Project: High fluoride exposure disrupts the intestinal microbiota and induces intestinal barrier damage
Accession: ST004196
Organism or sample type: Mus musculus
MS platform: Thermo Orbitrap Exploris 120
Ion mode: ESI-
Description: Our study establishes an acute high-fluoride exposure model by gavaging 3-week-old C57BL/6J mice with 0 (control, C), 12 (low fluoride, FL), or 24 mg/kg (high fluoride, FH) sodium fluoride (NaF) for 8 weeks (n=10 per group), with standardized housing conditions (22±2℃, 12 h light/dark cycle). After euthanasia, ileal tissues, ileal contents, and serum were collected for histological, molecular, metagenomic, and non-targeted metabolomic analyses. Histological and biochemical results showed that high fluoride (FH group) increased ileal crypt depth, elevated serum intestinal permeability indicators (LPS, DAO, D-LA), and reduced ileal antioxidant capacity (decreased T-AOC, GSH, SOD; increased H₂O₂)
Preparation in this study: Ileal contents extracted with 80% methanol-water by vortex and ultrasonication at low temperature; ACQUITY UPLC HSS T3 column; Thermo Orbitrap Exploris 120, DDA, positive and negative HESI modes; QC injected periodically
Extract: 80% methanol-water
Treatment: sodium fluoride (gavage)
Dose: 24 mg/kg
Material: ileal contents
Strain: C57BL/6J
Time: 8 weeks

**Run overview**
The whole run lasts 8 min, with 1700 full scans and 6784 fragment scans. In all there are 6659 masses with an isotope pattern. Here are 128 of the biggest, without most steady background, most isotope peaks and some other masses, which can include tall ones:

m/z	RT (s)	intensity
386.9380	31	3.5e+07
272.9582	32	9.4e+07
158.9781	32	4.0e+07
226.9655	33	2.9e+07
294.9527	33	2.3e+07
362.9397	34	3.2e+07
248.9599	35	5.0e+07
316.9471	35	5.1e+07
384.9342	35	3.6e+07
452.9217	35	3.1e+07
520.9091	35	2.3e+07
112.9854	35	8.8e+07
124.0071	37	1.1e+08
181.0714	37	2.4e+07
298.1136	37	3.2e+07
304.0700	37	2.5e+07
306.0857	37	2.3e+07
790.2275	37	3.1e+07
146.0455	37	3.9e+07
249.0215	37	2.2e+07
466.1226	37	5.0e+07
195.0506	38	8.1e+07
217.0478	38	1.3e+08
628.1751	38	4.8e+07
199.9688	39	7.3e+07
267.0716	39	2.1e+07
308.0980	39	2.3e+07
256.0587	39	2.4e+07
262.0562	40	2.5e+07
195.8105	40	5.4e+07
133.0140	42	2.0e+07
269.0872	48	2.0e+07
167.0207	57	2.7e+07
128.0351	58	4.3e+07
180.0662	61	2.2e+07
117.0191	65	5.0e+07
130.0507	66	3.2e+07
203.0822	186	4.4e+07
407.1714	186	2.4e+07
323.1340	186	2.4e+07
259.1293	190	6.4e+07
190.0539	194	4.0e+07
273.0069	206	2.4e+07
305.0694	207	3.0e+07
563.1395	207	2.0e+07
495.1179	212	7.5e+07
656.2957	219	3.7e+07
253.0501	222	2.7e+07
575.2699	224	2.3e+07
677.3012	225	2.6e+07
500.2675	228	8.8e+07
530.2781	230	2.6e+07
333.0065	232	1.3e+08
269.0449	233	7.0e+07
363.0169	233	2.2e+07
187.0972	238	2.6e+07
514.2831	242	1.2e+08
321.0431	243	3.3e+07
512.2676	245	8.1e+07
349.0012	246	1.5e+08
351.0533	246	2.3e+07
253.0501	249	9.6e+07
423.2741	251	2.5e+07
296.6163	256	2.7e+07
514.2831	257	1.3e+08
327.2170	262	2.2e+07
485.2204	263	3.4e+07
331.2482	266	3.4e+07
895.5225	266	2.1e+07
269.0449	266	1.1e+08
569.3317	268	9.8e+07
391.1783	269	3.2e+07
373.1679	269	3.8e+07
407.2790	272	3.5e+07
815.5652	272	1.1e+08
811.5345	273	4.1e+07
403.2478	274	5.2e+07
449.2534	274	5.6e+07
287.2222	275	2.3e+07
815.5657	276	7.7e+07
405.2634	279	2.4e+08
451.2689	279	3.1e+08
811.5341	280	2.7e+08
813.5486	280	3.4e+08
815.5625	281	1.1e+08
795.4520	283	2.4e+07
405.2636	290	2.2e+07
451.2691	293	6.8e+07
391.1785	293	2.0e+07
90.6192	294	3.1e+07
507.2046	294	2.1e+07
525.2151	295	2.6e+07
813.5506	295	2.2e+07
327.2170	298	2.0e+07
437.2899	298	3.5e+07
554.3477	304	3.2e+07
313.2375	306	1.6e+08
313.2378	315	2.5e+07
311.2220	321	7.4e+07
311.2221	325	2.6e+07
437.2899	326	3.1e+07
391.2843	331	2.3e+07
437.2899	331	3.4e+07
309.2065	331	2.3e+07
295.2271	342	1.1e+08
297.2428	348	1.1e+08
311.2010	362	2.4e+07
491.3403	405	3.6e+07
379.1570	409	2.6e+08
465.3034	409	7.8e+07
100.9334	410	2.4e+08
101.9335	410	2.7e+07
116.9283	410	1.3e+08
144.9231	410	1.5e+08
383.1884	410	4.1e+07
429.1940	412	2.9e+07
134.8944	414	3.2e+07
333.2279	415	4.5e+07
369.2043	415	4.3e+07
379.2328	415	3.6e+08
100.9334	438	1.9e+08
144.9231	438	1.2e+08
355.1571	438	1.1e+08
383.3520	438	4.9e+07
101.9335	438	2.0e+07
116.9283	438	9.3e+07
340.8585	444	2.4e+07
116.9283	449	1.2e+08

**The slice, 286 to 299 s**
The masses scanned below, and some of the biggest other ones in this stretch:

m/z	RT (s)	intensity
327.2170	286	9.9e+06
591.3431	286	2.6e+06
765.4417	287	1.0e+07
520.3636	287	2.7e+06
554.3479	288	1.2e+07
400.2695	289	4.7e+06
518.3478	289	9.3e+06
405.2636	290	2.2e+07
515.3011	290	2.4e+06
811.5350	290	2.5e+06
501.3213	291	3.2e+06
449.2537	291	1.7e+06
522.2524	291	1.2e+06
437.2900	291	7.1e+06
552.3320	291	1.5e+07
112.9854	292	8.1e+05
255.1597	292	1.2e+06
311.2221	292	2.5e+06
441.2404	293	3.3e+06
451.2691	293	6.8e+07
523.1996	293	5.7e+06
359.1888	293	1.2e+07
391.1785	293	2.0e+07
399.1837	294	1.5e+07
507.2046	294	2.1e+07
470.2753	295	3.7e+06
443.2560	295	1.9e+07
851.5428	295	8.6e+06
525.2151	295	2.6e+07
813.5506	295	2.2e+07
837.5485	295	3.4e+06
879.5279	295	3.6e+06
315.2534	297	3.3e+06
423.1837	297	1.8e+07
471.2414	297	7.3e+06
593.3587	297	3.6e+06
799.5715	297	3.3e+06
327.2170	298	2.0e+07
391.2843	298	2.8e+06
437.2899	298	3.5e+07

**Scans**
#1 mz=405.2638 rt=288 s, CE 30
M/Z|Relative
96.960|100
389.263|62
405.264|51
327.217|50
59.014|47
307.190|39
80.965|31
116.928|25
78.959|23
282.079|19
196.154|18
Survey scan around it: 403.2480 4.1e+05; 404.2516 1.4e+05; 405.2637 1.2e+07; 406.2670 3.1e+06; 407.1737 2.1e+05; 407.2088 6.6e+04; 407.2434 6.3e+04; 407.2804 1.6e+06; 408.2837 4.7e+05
Losses from the precursor: C6H6 to 327.217. Best ion formula, uncertain: C24H37O5-. A better scan would help confirm this. Much of the strong signal is not assigned to this ion.

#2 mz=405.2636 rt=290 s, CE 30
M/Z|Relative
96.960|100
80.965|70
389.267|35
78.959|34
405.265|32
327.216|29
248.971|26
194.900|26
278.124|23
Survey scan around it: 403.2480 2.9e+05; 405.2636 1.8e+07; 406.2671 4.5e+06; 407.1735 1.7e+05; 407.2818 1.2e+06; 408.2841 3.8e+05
Losses from the precursor: C6H6 to 327.216. Best ion formula, uncertain: C24H37O5-. Much of the strong signal is not assigned to this ion.

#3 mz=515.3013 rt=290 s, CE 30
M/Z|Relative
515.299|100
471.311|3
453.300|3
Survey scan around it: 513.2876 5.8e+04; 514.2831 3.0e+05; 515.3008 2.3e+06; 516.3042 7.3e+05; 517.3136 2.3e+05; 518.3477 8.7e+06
Losses from the precursor: CO2 to 471.311. Best ion formula, uncertain: C30H43O7-. Confidence 0.67.
Possible structures for C30H44O7 [M-H]- (probability): C=C(C)C1CCC2(C(=O)O)CCC3(C(=O)O)C(CCC4C5(C)C(C(=O)O)C(O)C(C)(C)C5CCC43C)C12 (0.09); CC1(C(=O)O)CCC2(C(=O)O)C(O)CC3(C)C(=CCC4C5(C)CCC(O)C(C)(C=O)C5CCC43C)C2C1 (0.06); CC1(C(=O)O)CC(O)C2(C(=O)O)CCC3(C)C(=CCC4C5(C)CCC(O)C(C)(C=O)C5CCC43C)C2C1 (0.04); not listed (0.81)

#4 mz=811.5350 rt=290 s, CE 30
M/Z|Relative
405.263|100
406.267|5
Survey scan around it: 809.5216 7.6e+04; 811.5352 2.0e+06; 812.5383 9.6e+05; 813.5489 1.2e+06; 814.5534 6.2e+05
Best ion formula, uncertain: C48H75O10-. Confidence 0.89. Likely class: Steroids and steroid derivatives.

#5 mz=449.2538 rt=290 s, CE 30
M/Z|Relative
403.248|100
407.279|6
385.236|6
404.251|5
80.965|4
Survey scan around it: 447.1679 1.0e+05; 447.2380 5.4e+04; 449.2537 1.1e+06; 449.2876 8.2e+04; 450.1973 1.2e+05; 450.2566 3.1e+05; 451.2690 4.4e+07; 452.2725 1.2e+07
Losses from the precursor: CH2O2 to 403.248. The ion is C25H37O7-. Confidence 0.96. Likely class: Steroids and steroid derivatives. A better scan would help confirm this.

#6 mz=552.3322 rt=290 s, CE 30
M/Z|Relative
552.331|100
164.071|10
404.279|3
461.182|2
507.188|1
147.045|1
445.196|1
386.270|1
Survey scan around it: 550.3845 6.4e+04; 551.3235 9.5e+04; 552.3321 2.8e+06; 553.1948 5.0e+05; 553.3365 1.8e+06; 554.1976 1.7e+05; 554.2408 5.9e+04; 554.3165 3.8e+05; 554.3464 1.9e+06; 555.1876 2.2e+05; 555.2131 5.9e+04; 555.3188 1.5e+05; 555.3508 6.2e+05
Likely formula C33H47NO6 ([M-H]-, ion C33H46NO6-). Confidence 0.98. Likely class: Steroids and steroid derivatives.
Possible structures for C33H47NO6 [M-H]- (probability): CC(CCC(=O)NC(Cc1ccccc1)C(=O)O)C1CCC2C3C(=O)C(O)C4CC(O)CCC4(C)C3CCC12C (in silico) (0.12); CC(CCC(=O)NC(Cc1ccccc1)C(=O)O)C1CCC2C3C(O)CC4CC(O)CCC4(C)C3CC(=O)C12C (in silico) (0.09); not listed (0.79)

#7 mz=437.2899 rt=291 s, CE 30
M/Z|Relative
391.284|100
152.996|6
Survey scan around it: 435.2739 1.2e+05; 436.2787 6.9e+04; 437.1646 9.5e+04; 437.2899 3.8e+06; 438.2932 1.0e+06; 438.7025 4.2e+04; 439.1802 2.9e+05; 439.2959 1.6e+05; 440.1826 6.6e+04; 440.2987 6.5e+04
The ion is C25H41O6-. Confidence 1.00. Likely class: Steroids and steroid derivatives.

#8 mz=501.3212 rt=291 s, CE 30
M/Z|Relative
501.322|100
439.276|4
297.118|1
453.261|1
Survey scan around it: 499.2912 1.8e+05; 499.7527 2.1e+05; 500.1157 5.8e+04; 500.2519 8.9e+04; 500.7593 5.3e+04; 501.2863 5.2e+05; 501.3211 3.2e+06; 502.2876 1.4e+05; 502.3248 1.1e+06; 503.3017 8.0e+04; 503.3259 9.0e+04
The ion is C30H45O6-. A better scan would help confirm this.

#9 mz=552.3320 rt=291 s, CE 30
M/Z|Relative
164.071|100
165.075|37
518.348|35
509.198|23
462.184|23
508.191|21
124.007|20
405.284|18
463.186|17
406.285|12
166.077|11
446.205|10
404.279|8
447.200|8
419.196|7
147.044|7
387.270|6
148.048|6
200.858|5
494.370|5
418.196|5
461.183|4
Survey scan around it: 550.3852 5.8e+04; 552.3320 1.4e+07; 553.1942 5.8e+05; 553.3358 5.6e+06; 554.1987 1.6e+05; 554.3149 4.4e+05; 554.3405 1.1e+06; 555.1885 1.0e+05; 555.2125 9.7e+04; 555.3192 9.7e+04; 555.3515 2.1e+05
Best ion formula, uncertain: C33H46NO6-. Much of the strong signal is not assigned to this ion.

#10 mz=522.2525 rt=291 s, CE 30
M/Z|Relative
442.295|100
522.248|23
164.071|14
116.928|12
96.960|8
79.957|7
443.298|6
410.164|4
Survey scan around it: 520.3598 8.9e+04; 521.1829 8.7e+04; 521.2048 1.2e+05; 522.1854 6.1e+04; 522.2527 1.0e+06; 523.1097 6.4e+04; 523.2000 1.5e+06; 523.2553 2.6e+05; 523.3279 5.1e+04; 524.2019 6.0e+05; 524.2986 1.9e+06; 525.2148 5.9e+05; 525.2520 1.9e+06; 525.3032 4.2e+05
Losses from the precursor: SO3 to 442.295. Formula candidates: C27H40NO7S- 0.51. Top candidate: [M-H]- of C27H41NO7S. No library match.

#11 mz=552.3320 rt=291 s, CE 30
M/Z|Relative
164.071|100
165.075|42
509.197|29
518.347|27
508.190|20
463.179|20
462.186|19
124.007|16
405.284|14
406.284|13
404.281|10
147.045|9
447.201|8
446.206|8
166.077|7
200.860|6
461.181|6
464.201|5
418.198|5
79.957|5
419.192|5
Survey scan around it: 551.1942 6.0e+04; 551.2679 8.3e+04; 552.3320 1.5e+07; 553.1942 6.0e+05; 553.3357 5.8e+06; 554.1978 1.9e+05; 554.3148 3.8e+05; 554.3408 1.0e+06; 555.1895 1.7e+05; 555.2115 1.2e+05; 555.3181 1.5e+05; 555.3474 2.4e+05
Best ion formula, uncertain: C33H46NO6-. Much of the strong signal is not assigned to this ion.

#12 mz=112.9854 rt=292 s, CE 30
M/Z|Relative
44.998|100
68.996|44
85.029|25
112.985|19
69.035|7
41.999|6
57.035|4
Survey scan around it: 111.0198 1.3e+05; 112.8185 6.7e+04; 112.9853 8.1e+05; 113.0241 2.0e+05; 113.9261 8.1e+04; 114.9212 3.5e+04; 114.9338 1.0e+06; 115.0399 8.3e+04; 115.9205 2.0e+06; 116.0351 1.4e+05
Losses from the precursor: CO2 to 68.996. The ion is C2F3O2-. Much of the strong signal is not assigned to this ion.

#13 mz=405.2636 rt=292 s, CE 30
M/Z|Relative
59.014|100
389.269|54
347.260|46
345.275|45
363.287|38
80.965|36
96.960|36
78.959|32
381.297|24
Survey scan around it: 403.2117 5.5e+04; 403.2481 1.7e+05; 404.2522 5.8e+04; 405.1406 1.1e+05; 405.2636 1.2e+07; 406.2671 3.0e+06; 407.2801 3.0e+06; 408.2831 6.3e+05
Best ion formula, uncertain: C24H37O5-. A better scan would help confirm this. Much of the strong signal is not assigned to this ion.

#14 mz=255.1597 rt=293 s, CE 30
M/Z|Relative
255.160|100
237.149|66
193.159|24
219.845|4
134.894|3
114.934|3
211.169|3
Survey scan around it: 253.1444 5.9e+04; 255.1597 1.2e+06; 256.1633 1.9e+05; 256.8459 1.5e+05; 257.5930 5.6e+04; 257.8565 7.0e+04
Losses from the precursor: H2O to 237.149. Likely formula C14H24O4 ([M-H]-, ion C14H23O4-). Confidence 0.98. Likely class: Fatty Acyls.

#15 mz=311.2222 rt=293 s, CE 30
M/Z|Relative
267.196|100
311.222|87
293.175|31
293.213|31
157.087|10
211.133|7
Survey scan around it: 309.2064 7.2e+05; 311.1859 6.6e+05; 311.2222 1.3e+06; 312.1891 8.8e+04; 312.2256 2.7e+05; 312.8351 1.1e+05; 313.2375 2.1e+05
Losses from the precursor: H2O to 293.213. Likely formula C18H32O4 ([M-H]-, ion C18H31O4-). Confidence 0.89. Likely class: Fatty Acyls.
Possible structures for C18H32O4 [M-H]- (probability): 8-(3,5-dihydroxy-2-pent-2-enylcyclopentyl)octanoic acid, CCC=CCC1C(O)CC(O)C1CCCCCCCC(=O)O (0.13); CCCCCC=CCC1C(O)CC(O)C1CCCCC(=O)O (0.05); not listed (0.82)

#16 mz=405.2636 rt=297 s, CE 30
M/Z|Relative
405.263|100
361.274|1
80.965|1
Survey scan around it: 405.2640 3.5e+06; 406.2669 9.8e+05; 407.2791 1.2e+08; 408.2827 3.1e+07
Losses from the precursor: CO2 to 361.274. The ion is C24H37O5-. A better scan would help confirm this. Confidence 0.98.

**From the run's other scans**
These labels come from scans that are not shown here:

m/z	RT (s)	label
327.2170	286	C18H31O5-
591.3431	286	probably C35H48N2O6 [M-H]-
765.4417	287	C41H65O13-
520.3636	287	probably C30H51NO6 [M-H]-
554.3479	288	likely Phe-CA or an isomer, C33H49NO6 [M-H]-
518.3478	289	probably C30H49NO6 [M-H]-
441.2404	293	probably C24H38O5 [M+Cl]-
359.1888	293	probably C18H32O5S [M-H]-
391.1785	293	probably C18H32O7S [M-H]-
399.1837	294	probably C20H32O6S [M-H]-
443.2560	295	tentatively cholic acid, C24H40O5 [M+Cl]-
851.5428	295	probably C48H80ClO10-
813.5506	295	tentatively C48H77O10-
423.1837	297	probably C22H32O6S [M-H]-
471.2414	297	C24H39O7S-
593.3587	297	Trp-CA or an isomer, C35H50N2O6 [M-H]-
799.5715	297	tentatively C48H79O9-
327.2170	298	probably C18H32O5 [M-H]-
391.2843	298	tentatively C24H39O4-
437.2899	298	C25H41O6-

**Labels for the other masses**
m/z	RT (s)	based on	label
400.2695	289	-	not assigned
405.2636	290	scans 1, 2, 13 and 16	tentatively C24H37O5- (the spectrum may be mixed)
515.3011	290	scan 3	tentatively C30H43O7-
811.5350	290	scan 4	tentatively C48H75O10-
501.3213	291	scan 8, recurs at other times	probably C30H45O6- (perhaps background, or a peak's tail)
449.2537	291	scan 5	probably C25H37O7-
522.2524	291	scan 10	not assigned
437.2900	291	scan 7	C25H41O6-
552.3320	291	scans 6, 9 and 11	probably C33H47NO6 [M-H]-
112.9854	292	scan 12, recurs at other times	probably C2F3O2- (the spectrum may be mixed) (perhaps background, or a peak's tail)
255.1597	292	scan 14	probably C14H24O4 [M-H]-
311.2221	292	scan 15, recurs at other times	probably C18H32O4 [M-H]- (perhaps background, or a peak's tail)
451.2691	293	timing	probably [M+HCOO]- of the molecule that gives 441.2404 (C24H38O5)
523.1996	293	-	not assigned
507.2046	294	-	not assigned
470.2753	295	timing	probably [M+NO3]- of the molecule that gives 443.2560 (tentatively cholic acid)
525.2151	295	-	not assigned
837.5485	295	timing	probably [2M+Na-2H]- of the molecule that gives 443.2560 (tentatively cholic acid)
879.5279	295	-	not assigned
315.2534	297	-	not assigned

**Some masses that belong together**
- At 293 s, 2 masses probably come from one molecule, C24H38O5: 441.2404 [M+Cl]- and 451.2691 [M+HCOO]-.
- At 295 s, 3 masses probably come from one molecule, tentatively cholic acid (C24H40O5): 443.2560 [M+Cl]-, 470.2753 [M+NO3]- and 837.5485 [2M+Na-2H]-.